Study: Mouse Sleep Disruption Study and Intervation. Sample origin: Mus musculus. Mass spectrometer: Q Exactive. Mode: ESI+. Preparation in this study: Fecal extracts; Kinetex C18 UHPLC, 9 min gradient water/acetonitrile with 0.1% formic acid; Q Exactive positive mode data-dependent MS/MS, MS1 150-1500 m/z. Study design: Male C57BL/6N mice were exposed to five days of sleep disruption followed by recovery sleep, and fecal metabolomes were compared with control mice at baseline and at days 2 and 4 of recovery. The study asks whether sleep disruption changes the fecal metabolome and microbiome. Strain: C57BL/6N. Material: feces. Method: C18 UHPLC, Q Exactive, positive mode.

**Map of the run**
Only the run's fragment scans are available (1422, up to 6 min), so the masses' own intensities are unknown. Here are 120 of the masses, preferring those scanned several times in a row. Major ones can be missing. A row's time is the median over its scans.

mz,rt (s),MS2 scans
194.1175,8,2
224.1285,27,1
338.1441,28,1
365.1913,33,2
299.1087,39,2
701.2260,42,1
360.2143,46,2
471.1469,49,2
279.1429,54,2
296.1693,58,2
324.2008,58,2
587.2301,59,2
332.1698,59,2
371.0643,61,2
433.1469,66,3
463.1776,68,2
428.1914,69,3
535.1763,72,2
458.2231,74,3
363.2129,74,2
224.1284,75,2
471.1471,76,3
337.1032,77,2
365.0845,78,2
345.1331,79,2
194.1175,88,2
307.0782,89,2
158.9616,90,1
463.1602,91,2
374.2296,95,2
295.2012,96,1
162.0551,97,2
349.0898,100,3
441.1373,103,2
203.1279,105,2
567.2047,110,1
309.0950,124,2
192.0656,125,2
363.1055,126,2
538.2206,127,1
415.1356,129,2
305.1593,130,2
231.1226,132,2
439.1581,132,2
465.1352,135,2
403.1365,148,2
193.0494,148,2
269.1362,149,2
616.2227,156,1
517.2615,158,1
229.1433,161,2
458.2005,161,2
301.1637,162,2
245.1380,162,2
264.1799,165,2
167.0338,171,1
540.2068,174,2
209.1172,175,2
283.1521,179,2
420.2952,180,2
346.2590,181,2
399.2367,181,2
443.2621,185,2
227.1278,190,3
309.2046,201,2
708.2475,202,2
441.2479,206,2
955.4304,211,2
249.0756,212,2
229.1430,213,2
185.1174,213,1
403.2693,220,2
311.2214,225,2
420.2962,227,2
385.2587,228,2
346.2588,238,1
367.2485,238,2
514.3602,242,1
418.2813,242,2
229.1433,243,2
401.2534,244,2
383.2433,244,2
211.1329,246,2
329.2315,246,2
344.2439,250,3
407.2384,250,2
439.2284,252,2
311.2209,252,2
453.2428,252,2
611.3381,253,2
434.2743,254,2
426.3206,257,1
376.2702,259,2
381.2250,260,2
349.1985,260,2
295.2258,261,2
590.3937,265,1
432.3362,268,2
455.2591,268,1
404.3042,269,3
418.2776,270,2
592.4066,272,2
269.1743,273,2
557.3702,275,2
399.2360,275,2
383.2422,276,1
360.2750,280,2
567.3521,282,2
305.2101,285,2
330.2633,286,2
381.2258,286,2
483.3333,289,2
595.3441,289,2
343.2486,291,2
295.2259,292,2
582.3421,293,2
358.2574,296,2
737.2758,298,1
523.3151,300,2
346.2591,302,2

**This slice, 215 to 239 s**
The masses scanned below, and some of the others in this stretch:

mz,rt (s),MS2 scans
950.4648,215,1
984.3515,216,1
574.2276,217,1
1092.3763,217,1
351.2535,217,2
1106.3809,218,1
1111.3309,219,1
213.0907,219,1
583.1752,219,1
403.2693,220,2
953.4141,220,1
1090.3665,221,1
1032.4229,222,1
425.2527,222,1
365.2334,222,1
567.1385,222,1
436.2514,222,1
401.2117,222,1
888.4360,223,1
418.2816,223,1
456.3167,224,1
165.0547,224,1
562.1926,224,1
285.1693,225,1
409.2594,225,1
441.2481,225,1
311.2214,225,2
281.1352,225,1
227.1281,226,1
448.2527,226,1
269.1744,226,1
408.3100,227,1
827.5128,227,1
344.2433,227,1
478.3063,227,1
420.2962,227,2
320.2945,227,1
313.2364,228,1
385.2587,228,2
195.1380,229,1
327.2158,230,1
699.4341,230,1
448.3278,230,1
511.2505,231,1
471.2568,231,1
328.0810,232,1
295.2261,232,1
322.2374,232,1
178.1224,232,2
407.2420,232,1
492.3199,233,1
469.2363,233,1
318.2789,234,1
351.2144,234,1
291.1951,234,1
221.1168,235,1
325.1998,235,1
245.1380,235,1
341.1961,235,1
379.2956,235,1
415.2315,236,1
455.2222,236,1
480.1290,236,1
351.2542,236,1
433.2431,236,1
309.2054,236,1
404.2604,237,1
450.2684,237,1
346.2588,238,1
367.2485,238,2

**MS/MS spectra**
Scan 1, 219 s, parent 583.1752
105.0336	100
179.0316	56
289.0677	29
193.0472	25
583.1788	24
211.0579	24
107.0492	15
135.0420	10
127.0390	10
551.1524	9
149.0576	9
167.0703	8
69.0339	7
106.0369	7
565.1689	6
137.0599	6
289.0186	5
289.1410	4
Likely formula C28H32O12 ([M+Na]+, ion C28H32NaO12+). Estimated probability 0.96.
Peak formulas, by exact mass: 583.1788 = C28H32NaO12+ precursor | 565.1689 = C28H30NaO11+ loss of H2O | 551.1524 = C27H28NaO11+ loss of CH4O | 289.1410 = C15H22NaO4+ | 289.0677 = C13H14NaO6+ | 289.0186 = C10H9O10+ | 211.0579 = C8H12NaO5+ | 193.0472 = C8H10NaO4+ | 179.0316 = C7H8NaO4+ | 167.0703 = C9H11O3+ | 149.0576 = C7H10NaO2+ | 137.0599 = C8H9O2+ | 135.0420 = C6H8NaO2+ | 127.0390 = C6H7O3+ | 107.0492 = C7H7O+ | 105.0336 = C7H5O+ | 69.0339 = C4H5O+

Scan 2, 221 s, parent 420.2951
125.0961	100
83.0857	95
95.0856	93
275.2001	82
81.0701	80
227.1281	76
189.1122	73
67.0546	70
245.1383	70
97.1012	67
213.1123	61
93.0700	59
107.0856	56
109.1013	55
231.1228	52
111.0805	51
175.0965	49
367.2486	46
Likely formula C21H38O7 ([M+NH4]+, ion C21H42NO7+). Estimated probability 0.96.
Peak formulas, by exact mass: 367.2486 = C21H35O5+ loss of 2 H2O + NH3 | 275.2001 = C18H27O2+ | 245.1383 = C12H21O5+ | 231.1228 = C11H19O5+ | 227.1281 = C12H19O4+ | 213.1123 = C11H17O4+ | 189.1122 = C9H17O4+ | 175.0965 = C8H15O4+ | 125.0961 = C8H13O+ | 111.0805 = C7H11O+ | 109.1013 = C8H13+ | 107.0856 = C8H11+ | 97.1012 = C7H13+ | 95.0856 = C7H11+ | 93.0700 = C7H9+ | 83.0857 = C6H11+ | 81.0701 = C6H9+ | 67.0546 = C5H7+

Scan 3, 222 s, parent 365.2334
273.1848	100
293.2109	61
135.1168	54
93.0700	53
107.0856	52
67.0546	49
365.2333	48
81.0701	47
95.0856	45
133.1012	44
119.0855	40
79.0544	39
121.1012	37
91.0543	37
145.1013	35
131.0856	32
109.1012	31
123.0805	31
Composition C21H33O5+; not identified further. Estimated probability 1.00.
Peak formulas, by exact mass: 365.2333 = C21H33O5+ precursor | 293.2109 = C18H29O3+ loss of C3H4O2 | 273.1848 = C18H25O2+ loss of C3H8O3 | 145.1013 = C11H13+ | 135.1168 = C10H15+ | 133.1012 = C10H13+ | 131.0856 = C10H11+ | 123.0805 = C8H11O+ | 121.1012 = C9H13+ | 119.0855 = C9H11+ | 109.1012 = C8H13+ | 107.0856 = C8H11+ | 95.0856 = C7H11+ | 93.0700 = C7H9+ | 91.0543 = C7H7+ | 81.0701 = C6H9+ | 79.0544 = C6H7+ | 67.0546 = C5H7+

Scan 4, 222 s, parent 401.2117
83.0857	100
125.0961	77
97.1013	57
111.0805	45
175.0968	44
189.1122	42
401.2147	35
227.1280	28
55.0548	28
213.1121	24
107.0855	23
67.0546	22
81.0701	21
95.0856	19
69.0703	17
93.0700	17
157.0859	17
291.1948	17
Small ions: 107.0855 C8H11+, 97.1013 C7H13+, 95.0856 C7H11+, 93.0700 C7H9+, 83.0857 C6H11+, 81.0701 C6H9+, 69.0703 C5H9+, 67.0546 C5H7+, 55.0548 C4H7+.

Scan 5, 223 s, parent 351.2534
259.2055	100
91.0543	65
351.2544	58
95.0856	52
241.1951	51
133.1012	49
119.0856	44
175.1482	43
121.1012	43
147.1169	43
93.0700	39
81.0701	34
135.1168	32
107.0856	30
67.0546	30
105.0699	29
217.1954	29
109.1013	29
Composition C21H35O4+; not identified further. Estimated probability 0.99.
Peak formulas, by exact mass: 351.2544 = C21H35O4+ precursor | 259.2055 = C18H27O+ loss of C3H8O3 | 241.1951 = C18H25+ | 217.1954 = C16H25+ | 175.1482 = C13H19+ | 147.1169 = C11H15+ | 135.1168 = C10H15+ | 133.1012 = C10H13+ | 121.1012 = C9H13+ | 119.0856 = C9H11+ | 109.1013 = C8H13+ | 107.0856 = C8H11+ | 105.0699 = C8H9+ | 95.0856 = C7H11+ | 93.0700 = C7H9+ | 91.0543 = C7H7+ | 81.0701 = C6H9+ | 67.0546 = C5H7+

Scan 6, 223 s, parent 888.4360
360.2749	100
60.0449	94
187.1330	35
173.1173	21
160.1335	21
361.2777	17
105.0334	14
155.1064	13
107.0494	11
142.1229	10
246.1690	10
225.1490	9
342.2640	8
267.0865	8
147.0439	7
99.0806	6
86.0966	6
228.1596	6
Small ions: 160.1335 C8H18NO2+, 142.1229 C8H16NO+, 107.0494 C7H7O+, 86.0966 C5H12N+, 60.0449 C2H6NO+.

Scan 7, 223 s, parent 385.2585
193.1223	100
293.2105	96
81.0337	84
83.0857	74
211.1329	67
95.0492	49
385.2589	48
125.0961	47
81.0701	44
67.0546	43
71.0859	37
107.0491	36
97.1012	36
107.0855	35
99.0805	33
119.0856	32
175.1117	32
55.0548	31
Elutes with scan 2, and the two masses fit one molecule, C21H38O7, as [M+NH4]+ there and [M+H-H2O]+ here. That would make the ion C21H37O6+.
Peak formulas, by exact mass: 385.2589 = C21H37O6+ precursor | 293.2105 = C18H29O3+ loss of C3H8O3 | 211.1329 = C12H19O3+ | 193.1223 = C12H17O2+ | 175.1117 = C12H15O+ | 125.0961 = C8H13O+ | 119.0856 = C9H11+ | 107.0855 = C8H11+ | 107.0491 = C7H7O+ | 99.0805 = C6H11O+ | 97.1012 = C7H13+ | 95.0492 = C6H7O+ | 83.0857 = C6H11+ | 81.0701 = C6H9+ | 81.0337 = C5H5O+ | 71.0859 = C5H11+ | 67.0546 = C5H7+ | 55.0548 = C4H7+

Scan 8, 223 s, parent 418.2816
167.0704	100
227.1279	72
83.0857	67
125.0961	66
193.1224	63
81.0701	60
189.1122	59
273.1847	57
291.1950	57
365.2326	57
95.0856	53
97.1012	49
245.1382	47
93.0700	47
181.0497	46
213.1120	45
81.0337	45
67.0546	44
Small ions: 97.1012 C7H13+, 95.0856 C7H11+, 93.0700 C7H9+, 83.0857 C6H11+, 81.0701 C6H9+, 67.0546 C5H7+. Ranked ion formulas (unconfirmed): C21H40NO7+ 0.24.

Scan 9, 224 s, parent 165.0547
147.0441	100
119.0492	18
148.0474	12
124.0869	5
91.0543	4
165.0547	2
Composition C9H9O3+; not identified further. Estimated probability 1.00. Class: Cinnamic acids and derivatives.
Peak formulas, by exact mass: 165.0547 = C9H9O3+ precursor | 147.0441 = C9H7O2+ loss of H2O | 119.0492 = C8H7O+ loss of CH2O2

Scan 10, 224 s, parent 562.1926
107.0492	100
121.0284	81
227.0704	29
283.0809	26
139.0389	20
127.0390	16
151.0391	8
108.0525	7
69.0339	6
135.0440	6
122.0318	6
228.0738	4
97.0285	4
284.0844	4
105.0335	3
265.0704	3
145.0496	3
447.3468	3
Likely formula C27H28O12 ([M+NH4]+, ion C27H32NO12+). Estimated probability 0.91.
Peak formulas, by exact mass: 283.0809 = C13H15O7+ | 227.0704 = C14H11O3+ | 151.0391 = C8H7O3+ | 139.0389 = C7H7O3+ | 135.0440 = C8H7O2+ | 127.0390 = C6H7O3+ | 121.0284 = C7H5O2+ | 107.0492 = C7H7O+ | 69.0339 = C4H5O+

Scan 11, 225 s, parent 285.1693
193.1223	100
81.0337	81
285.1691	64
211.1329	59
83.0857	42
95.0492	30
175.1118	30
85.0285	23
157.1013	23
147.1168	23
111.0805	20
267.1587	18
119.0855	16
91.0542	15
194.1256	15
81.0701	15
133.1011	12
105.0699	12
Composition C15H25O5+; not identified further. Estimated probability 1.00. Class: Fatty Acyls.
Peak formulas, by exact mass: 285.1691 = C15H25O5+ precursor | 267.1587 = C15H23O4+ loss of H2O | 211.1329 = C12H19O3+ loss of C3H6O2 | 193.1223 = C12H17O2+ loss of C3H8O3 | 175.1118 = C12H15O+ | 157.1013 = C12H13+ | 147.1168 = C11H15+ | 133.1011 = C10H13+ | 119.0855 = C9H11+ | 111.0805 = C7H11O+ | 105.0699 = C8H9+ | 95.0492 = C6H7O+ | 91.0542 = C7H7+ | 85.0285 = C4H5O2+ | 83.0857 = C6H11+ | 81.0701 = C6H9+ | 81.0337 = C5H5O+

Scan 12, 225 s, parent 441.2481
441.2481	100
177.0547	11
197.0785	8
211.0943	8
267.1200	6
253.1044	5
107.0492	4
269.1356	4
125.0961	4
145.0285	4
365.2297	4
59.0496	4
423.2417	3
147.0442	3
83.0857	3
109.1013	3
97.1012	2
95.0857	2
Small ions: 109.1013 C8H13+, 97.1012 C7H13+, 95.0857 C7H11+, 83.0857 C6H11+, 59.0496 C3H7O+.

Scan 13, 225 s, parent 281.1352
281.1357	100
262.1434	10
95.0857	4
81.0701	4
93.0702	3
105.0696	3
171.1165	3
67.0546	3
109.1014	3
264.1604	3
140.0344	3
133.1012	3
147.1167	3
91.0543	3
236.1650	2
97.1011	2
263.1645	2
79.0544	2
Composition C13H22NaO5+; not identified further. This ion alone may not settle the call. Estimated probability 0.94.
Peak formulas, by exact mass: 281.1357 = C13H22NaO5+ precursor | 147.1167 = C11H15+ | 133.1012 = C10H13+ | 109.1014 = C8H13+ | 105.0696 = C8H9+ | 97.1011 = C7H13+ | 95.0857 = C7H11+ | 93.0702 = C7H9+ | 91.0543 = C7H7+ | 81.0701 = C6H9+ | 79.0544 = C6H7+ | 67.0546 = C5H7+

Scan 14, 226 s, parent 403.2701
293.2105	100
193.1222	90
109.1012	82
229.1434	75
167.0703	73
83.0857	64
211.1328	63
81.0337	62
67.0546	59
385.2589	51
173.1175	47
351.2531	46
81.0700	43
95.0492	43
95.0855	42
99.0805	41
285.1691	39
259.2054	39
Likely formula C21H38O7 ([M+H]+, ion C21H39O7+). Estimated probability 0.73.
Peak formulas, by exact mass: 385.2589 = C21H37O6+ loss of H2O | 293.2105 = C18H29O3+ | 285.1691 = C15H25O5+ | 259.2054 = C18H27O+ | 229.1434 = C12H21O4+ | 211.1328 = C12H19O3+ | 193.1222 = C12H17O2+ | 173.1175 = C9H17O3+ | 167.0703 = C9H11O3+ | 109.1012 = C8H13+ | 99.0805 = C6H11O+ | 95.0855 = C7H11+ | 95.0492 = C6H7O+ | 83.0857 = C6H11+ | 81.0700 = C6H9+ | 81.0337 = C5H5O+ | 67.0546 = C5H7+

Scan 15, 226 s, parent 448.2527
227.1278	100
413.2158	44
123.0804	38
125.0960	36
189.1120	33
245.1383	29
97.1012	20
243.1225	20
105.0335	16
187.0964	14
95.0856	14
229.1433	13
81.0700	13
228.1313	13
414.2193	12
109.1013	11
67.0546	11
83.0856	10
Best ion formula, uncertain: C21H38NO9+.
Peak formulas, by exact mass: 413.2158 = C21H33O8+ loss of H2O + NH3 | 245.1383 = C12H21O5+ | 243.1225 = C12H19O5+ | 229.1433 = C12H21O4+ | 227.1278 = C12H19O4+ | 189.1120 = C9H17O4+ | 187.0964 = C9H15O4+ | 125.0960 = C8H13O+ | 123.0804 = C8H11O+ | 109.1013 = C8H13+ | 105.0335 = C7H5O+ | 97.1012 = C7H13+ | 95.0856 = C7H11+ | 83.0856 = C6H11+ | 81.0700 = C6H9+ | 67.0546 = C5H7+

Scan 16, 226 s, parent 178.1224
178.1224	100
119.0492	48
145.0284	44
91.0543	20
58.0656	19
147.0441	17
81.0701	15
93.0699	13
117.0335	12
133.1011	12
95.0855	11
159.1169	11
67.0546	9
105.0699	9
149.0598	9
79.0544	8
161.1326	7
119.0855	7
Likely formula C11H15NO ([M+H]+, ion C11H16NO+). A better scan would help confirm this. Estimated probability 0.84.
Peak formulas, by exact mass: 178.1224 = C11H16NO+ precursor | 133.1011 = C10H13+ loss of CH3NO | 119.0855 = C9H11+ loss of C2H5NO | 119.0492 = C8H7O+ loss of C3H9N | 105.0699 = C8H9+ loss of C3H7NO | 95.0855 = C7H11+ loss of C4H5NO | 93.0699 = C7H9+ loss of C4H7NO | 91.0543 = C7H7+ loss of C4H9NO | 81.0701 = C6H9+ loss of C5H7NO | 79.0544 = C6H7+ loss of C5H9NO | 67.0546 = C5H7+ | 58.0656 = C3H8N+

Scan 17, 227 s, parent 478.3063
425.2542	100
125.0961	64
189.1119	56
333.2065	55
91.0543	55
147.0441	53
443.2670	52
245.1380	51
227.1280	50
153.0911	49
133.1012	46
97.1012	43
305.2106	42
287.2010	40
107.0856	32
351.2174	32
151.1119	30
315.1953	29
Small ions: 133.1012 C10H13+, 107.0856 C8H11+, 97.1012 C7H13+, 91.0543 C7H7+. Commonly read as 91.0543 (benzyl or tropylium), though other structures fit.

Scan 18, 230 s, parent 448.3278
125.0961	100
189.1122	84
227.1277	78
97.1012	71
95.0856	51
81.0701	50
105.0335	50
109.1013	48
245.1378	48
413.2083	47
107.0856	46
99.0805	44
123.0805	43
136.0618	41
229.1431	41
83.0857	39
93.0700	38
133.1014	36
Small ions: 133.1014 C10H13+, 109.1013 C8H13+, 107.0856 C8H11+, 97.1012 C7H13+, 95.0856 C7H11+, 93.0700 C7H9+, 83.0857 C6H11+, 81.0701 C6H9+. Ranked ion formulas (unconfirmed): C23H46NO7+ 0.33.

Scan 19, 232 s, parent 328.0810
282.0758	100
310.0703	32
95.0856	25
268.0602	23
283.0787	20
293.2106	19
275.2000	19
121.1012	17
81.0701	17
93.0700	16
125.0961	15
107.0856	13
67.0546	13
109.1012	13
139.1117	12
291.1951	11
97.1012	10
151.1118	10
Losses from the precursor: H2O to 310.0703, CH2O2 to 282.0758, C2H4O2 to 268.0602. Small ions: 121.1012 C9H13+, 109.1012 C8H13+, 107.0856 C8H11+, 97.1012 C7H13+, 95.0856 C7H11+, 93.0700 C7H9+, 81.0701 C6H9+, 67.0546 C5H7+.

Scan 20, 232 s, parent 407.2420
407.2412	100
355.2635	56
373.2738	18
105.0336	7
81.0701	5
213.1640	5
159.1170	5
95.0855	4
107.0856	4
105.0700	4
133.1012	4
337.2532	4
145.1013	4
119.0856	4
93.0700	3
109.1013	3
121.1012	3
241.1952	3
Small ions: 159.1170 C12H15+, 145.1013 C11H13+, 133.1012 C10H13+, 121.1012 C9H13+, 119.0856 C9H11+, 109.1013 C8H13+, 107.0856 C8H11+, 105.0700 C8H9+, 95.0855 C7H11+, 93.0700 C7H9+, 81.0701 C6H9+.

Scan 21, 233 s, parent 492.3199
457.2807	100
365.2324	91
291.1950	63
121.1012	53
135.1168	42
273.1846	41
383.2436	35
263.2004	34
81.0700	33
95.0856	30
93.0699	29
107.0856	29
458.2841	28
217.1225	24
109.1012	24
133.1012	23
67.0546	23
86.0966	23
Small ions: 135.1168 C10H15+, 133.1012 C10H13+, 121.1012 C9H13+, 109.1012 C8H13+, 107.0856 C8H11+, 95.0856 C7H11+, 93.0699 C7H9+, 86.0966 C5H12N+, 81.0700 C6H9+, 67.0546 C5H7+. Commonly read as 86.0966 (leucine or isoleucine immonium), though other structures fit.

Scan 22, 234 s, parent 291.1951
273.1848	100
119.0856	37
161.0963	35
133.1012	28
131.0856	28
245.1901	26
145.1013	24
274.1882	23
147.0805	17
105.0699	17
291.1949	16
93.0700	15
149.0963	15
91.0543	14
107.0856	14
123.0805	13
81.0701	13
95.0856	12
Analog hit: Prostaglandin A1 | CCCCCC(O)C=CC1C=CC(=O)C1CCCCCCC(=O)O | [M+H-H2O]+ | delta -28.0313 | -C2H4. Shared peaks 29, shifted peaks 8. Ion formula C18H27O3+. Treat the relationship as a lead only.
Peak formulas, by exact mass: 291.1949 = C18H27O3+ precursor | 273.1848 = C18H25O2+ loss of H2O | 245.1901 = C17H25O+ loss of CH2O2 | 161.0963 = C11H13O+ | 147.0805 = C10H11O+ | 145.1013 = C11H13+ | 133.1012 = C10H13+ | 131.0856 = C10H11+ | 123.0805 = C8H11O+ | 119.0856 = C9H11+ | 107.0856 = C8H11+ | 105.0699 = C8H9+ | 95.0856 = C7H11+ | 93.0700 = C7H9+ | 91.0543 = C7H7+ | 81.0701 = C6H9+

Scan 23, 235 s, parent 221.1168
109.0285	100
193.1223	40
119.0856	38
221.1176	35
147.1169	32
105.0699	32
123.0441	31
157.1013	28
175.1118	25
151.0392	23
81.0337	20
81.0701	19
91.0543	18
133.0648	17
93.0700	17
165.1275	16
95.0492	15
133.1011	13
Composition C13H17O3+; not identified further. Estimated probability 1.00.
Peak formulas, by exact mass: 221.1176 = C13H17O3+ precursor | 193.1223 = C12H17O2+ loss of CO | 175.1118 = C12H15O+ loss of CH2O2 | 165.1275 = C11H17O+ loss of C2O2 | 157.1013 = C12H13+ loss of CH2O2 + H2O | 151.0392 = C8H7O3+ loss of C5H10 | 147.1169 = C11H15+ loss of C2H2O3 | 133.1011 = C10H13+ loss of C3H4O3 | 133.0648 = C9H9O+ loss of C4H8O2 | 123.0441 = C7H7O2+ loss of C6H10O | 119.0856 = C9H11+ | 109.0285 = C6H5O2+ | 105.0699 = C8H9+ | 95.0492 = C6H7O+ | 93.0700 = C7H9+ | 91.0543 = C7H7+ | 81.0701 = C6H9+ | 81.0337 = C5H5O+

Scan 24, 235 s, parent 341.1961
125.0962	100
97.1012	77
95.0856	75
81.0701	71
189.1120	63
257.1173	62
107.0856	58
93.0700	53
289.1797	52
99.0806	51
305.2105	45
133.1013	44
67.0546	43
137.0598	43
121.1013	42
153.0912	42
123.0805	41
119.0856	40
Small ions: 133.1013 C10H13+, 121.1013 C9H13+, 119.0856 C9H11+, 107.0856 C8H11+, 97.1012 C7H13+, 95.0856 C7H11+, 93.0700 C7H9+, 81.0701 C6H9+, 67.0546 C5H7+.

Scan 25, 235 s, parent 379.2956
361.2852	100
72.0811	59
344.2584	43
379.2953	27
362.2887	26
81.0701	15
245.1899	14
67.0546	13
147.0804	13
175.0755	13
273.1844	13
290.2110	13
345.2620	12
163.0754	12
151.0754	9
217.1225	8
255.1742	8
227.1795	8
Likely formula C22H38N2O3 ([M+H]+, ion C22H39N2O3+). Estimated probability 0.89.
Peak formulas, by exact mass: 379.2953 = C22H39N2O3+ precursor | 361.2852 = C22H37N2O2+ loss of H2O | 344.2584 = C22H34NO2+ loss of H2O + NH3 | 290.2110 = C18H28NO2+ loss of C4H11NO | 245.1899 = C17H25O+ | 175.0755 = C11H11O2+ | 163.0754 = C10H11O2+ | 151.0754 = C9H11O2+ | 147.0804 = C10H11O+ | 81.0701 = C6H9+ | 72.0811 = C4H10N+ | 67.0546 = C5H7+

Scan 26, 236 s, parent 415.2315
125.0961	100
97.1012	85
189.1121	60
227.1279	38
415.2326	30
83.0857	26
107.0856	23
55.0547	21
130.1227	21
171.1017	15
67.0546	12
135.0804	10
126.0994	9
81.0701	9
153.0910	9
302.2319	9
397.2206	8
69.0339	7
Composition C21H35O8+; not identified further. Estimated probability 0.94.
Peak formulas, by exact mass: 415.2326 = C21H35O8+ precursor | 397.2206 = C21H33O7+ loss of H2O | 227.1279 = C12H19O4+ | 189.1121 = C9H17O4+ | 171.1017 = C9H15O3+ | 153.0910 = C9H13O2+ | 135.0804 = C9H11O+ | 125.0961 = C8H13O+ | 107.0856 = C8H11+ | 97.1012 = C7H13+ | 83.0857 = C6H11+ | 81.0701 = C6H9+ | 69.0339 = C4H5O+ | 67.0546 = C5H7+ | 55.0547 = C4H7+

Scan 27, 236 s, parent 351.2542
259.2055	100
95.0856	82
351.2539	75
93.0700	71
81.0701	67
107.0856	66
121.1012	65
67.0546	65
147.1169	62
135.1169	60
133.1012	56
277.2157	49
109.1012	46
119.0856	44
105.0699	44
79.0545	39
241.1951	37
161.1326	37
A weak lead: MG 18:4, C21H34O4, [M+H]+. Estimated probability 0.67.
Peak formulas, by exact mass: 351.2539 = C21H35O4+ precursor | 277.2157 = C18H29O2+ loss of C3H6O2 | 259.2055 = C18H27O+ loss of C3H8O3 | 241.1951 = C18H25+ | 161.1326 = C12H17+ | 147.1169 = C11H15+ | 135.1169 = C10H15+ | 133.1012 = C10H13+ | 121.1012 = C9H13+ | 119.0856 = C9H11+ | 109.1012 = C8H13+ | 107.0856 = C8H11+ | 105.0699 = C8H9+ | 95.0856 = C7H11+ | 93.0700 = C7H9+ | 81.0701 = C6H9+ | 79.0545 = C6H7+ | 67.0546 = C5H7+

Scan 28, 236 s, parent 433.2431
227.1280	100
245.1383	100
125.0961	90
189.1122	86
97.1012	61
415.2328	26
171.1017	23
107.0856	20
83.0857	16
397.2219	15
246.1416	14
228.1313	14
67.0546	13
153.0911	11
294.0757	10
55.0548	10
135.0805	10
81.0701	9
Best ion formula, uncertain: C21H37O9+.
Peak formulas, by exact mass: 415.2328 = C21H35O8+ loss of H2O | 397.2219 = C21H33O7+ loss of 2 H2O | 245.1383 = C12H21O5+ | 227.1280 = C12H19O4+ | 189.1122 = C9H17O4+ | 171.1017 = C9H15O3+ | 153.0911 = C9H13O2+ | 135.0805 = C9H11O+ | 125.0961 = C8H13O+ | 107.0856 = C8H11+ | 97.1012 = C7H13+ | 83.0857 = C6H11+ | 81.0701 = C6H9+ | 67.0546 = C5H7+ | 55.0548 = C4H7+

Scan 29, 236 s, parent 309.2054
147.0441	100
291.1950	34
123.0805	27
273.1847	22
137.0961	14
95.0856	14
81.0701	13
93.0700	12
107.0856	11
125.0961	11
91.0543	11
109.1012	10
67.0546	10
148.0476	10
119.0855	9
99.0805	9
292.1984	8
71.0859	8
Composition C18H29O4+; not identified further. Estimated probability 1.00.
Peak formulas, by exact mass: 291.1950 = C18H27O3+ loss of H2O | 273.1847 = C18H25O2+ loss of 2 H2O | 147.0441 = C9H7O2+ | 137.0961 = C9H13O+ | 125.0961 = C8H13O+ | 123.0805 = C8H11O+ | 119.0855 = C9H11+ | 109.1012 = C8H13+ | 107.0856 = C8H11+ | 99.0805 = C6H11O+ | 95.0856 = C7H11+ | 93.0700 = C7H9+ | 91.0543 = C7H7+ | 81.0701 = C6H9+ | 71.0859 = C5H11+ | 67.0546 = C5H7+

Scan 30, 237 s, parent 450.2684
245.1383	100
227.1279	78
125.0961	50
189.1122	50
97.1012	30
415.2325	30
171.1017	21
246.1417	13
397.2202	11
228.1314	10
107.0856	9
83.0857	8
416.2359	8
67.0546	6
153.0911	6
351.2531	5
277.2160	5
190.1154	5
Best ion formula, uncertain: C21H40NO9+.
Peak formulas, by exact mass: 415.2325 = C21H35O8+ loss of H2O + NH3 | 397.2202 = C21H33O7+ loss of 2 H2O + NH3 | 277.2160 = C18H29O2+ | 245.1383 = C12H21O5+ | 227.1279 = C12H19O4+ | 189.1122 = C9H17O4+ | 171.1017 = C9H15O3+ | 153.0911 = C9H13O2+ | 125.0961 = C8H13O+ | 107.0856 = C8H11+ | 97.1012 = C7H13+ | 83.0857 = C6H11+ | 67.0546 = C5H7+

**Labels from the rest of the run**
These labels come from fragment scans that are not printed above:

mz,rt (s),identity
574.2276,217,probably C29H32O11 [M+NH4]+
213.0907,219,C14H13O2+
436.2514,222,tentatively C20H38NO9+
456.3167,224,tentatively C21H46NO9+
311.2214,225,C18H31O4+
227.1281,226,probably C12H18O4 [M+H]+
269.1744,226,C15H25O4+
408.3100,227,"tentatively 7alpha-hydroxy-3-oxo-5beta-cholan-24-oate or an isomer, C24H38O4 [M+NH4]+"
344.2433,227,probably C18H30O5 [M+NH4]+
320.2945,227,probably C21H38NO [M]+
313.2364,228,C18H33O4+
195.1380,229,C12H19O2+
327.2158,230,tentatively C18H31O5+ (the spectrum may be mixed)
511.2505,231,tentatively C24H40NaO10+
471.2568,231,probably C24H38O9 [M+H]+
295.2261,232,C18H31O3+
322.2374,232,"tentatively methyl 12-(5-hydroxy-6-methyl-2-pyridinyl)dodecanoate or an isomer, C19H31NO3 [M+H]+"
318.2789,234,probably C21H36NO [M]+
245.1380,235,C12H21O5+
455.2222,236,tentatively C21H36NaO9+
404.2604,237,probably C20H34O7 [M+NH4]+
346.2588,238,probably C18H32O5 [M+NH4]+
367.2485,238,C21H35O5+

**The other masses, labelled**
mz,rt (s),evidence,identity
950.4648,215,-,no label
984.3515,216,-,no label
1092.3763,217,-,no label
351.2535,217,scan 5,C21H35O4+
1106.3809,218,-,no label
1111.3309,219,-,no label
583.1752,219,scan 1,probably C28H32O12 [M+Na]+
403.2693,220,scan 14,probably C21H38O7 [M+H]+
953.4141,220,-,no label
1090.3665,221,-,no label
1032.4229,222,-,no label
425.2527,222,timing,probably [M+Na]+ of the molecule that gives 403.2693 (C21H38O7)
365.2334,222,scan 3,C21H33O5+
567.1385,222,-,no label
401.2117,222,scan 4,no label
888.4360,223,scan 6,no label
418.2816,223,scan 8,no label
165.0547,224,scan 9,C9H9O3+
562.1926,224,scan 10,probably C27H28O12 [M+NH4]+
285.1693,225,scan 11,C15H25O5+
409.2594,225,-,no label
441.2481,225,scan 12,no label
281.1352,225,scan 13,probably C13H22NaO5+
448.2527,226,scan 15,tentatively C21H38NO9+
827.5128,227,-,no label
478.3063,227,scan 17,no label
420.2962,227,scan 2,probably C21H38O7 [M+NH4]+
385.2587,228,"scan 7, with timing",probably [M+H-H2O]+ of the molecule that gives 420.2962 (C21H38O7)
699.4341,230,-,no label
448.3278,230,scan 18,no label
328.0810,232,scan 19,no label
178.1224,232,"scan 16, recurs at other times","probably C11H15NO [M+H]+ (perhaps background, or a peak's tail)"
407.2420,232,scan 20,no label
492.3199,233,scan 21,no label
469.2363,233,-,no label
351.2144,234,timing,probably [M+Na]+ of the molecule that gives 346.2588 (C18H32O5)
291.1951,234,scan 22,C18H27O3+
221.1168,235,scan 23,C13H17O3+
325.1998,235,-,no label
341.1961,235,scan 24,no label
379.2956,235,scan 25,probably C22H38N2O3 [M+H]+
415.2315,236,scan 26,C21H35O8+
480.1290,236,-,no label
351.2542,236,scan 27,"tentatively MG 18:4, C21H34O4 [M+H]+"
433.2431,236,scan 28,tentatively C21H37O9+
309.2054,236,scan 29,C18H29O4+
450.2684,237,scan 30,tentatively C21H40NO9+

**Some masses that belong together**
- At 220 s, 2 masses probably come from one molecule, C21H38O7: 403.2693 [M+H]+ and 425.2527 [M+Na]+.
- At 227 s, 2 masses probably come from one molecule, C21H38O7: 420.2962 [M+NH4]+ and 385.2587 [M+H-H2O]+.
- At 238 s, 2 masses probably come from one molecule, C18H32O5: 346.2588 [M+NH4]+ and 351.2144 [M+Na]+.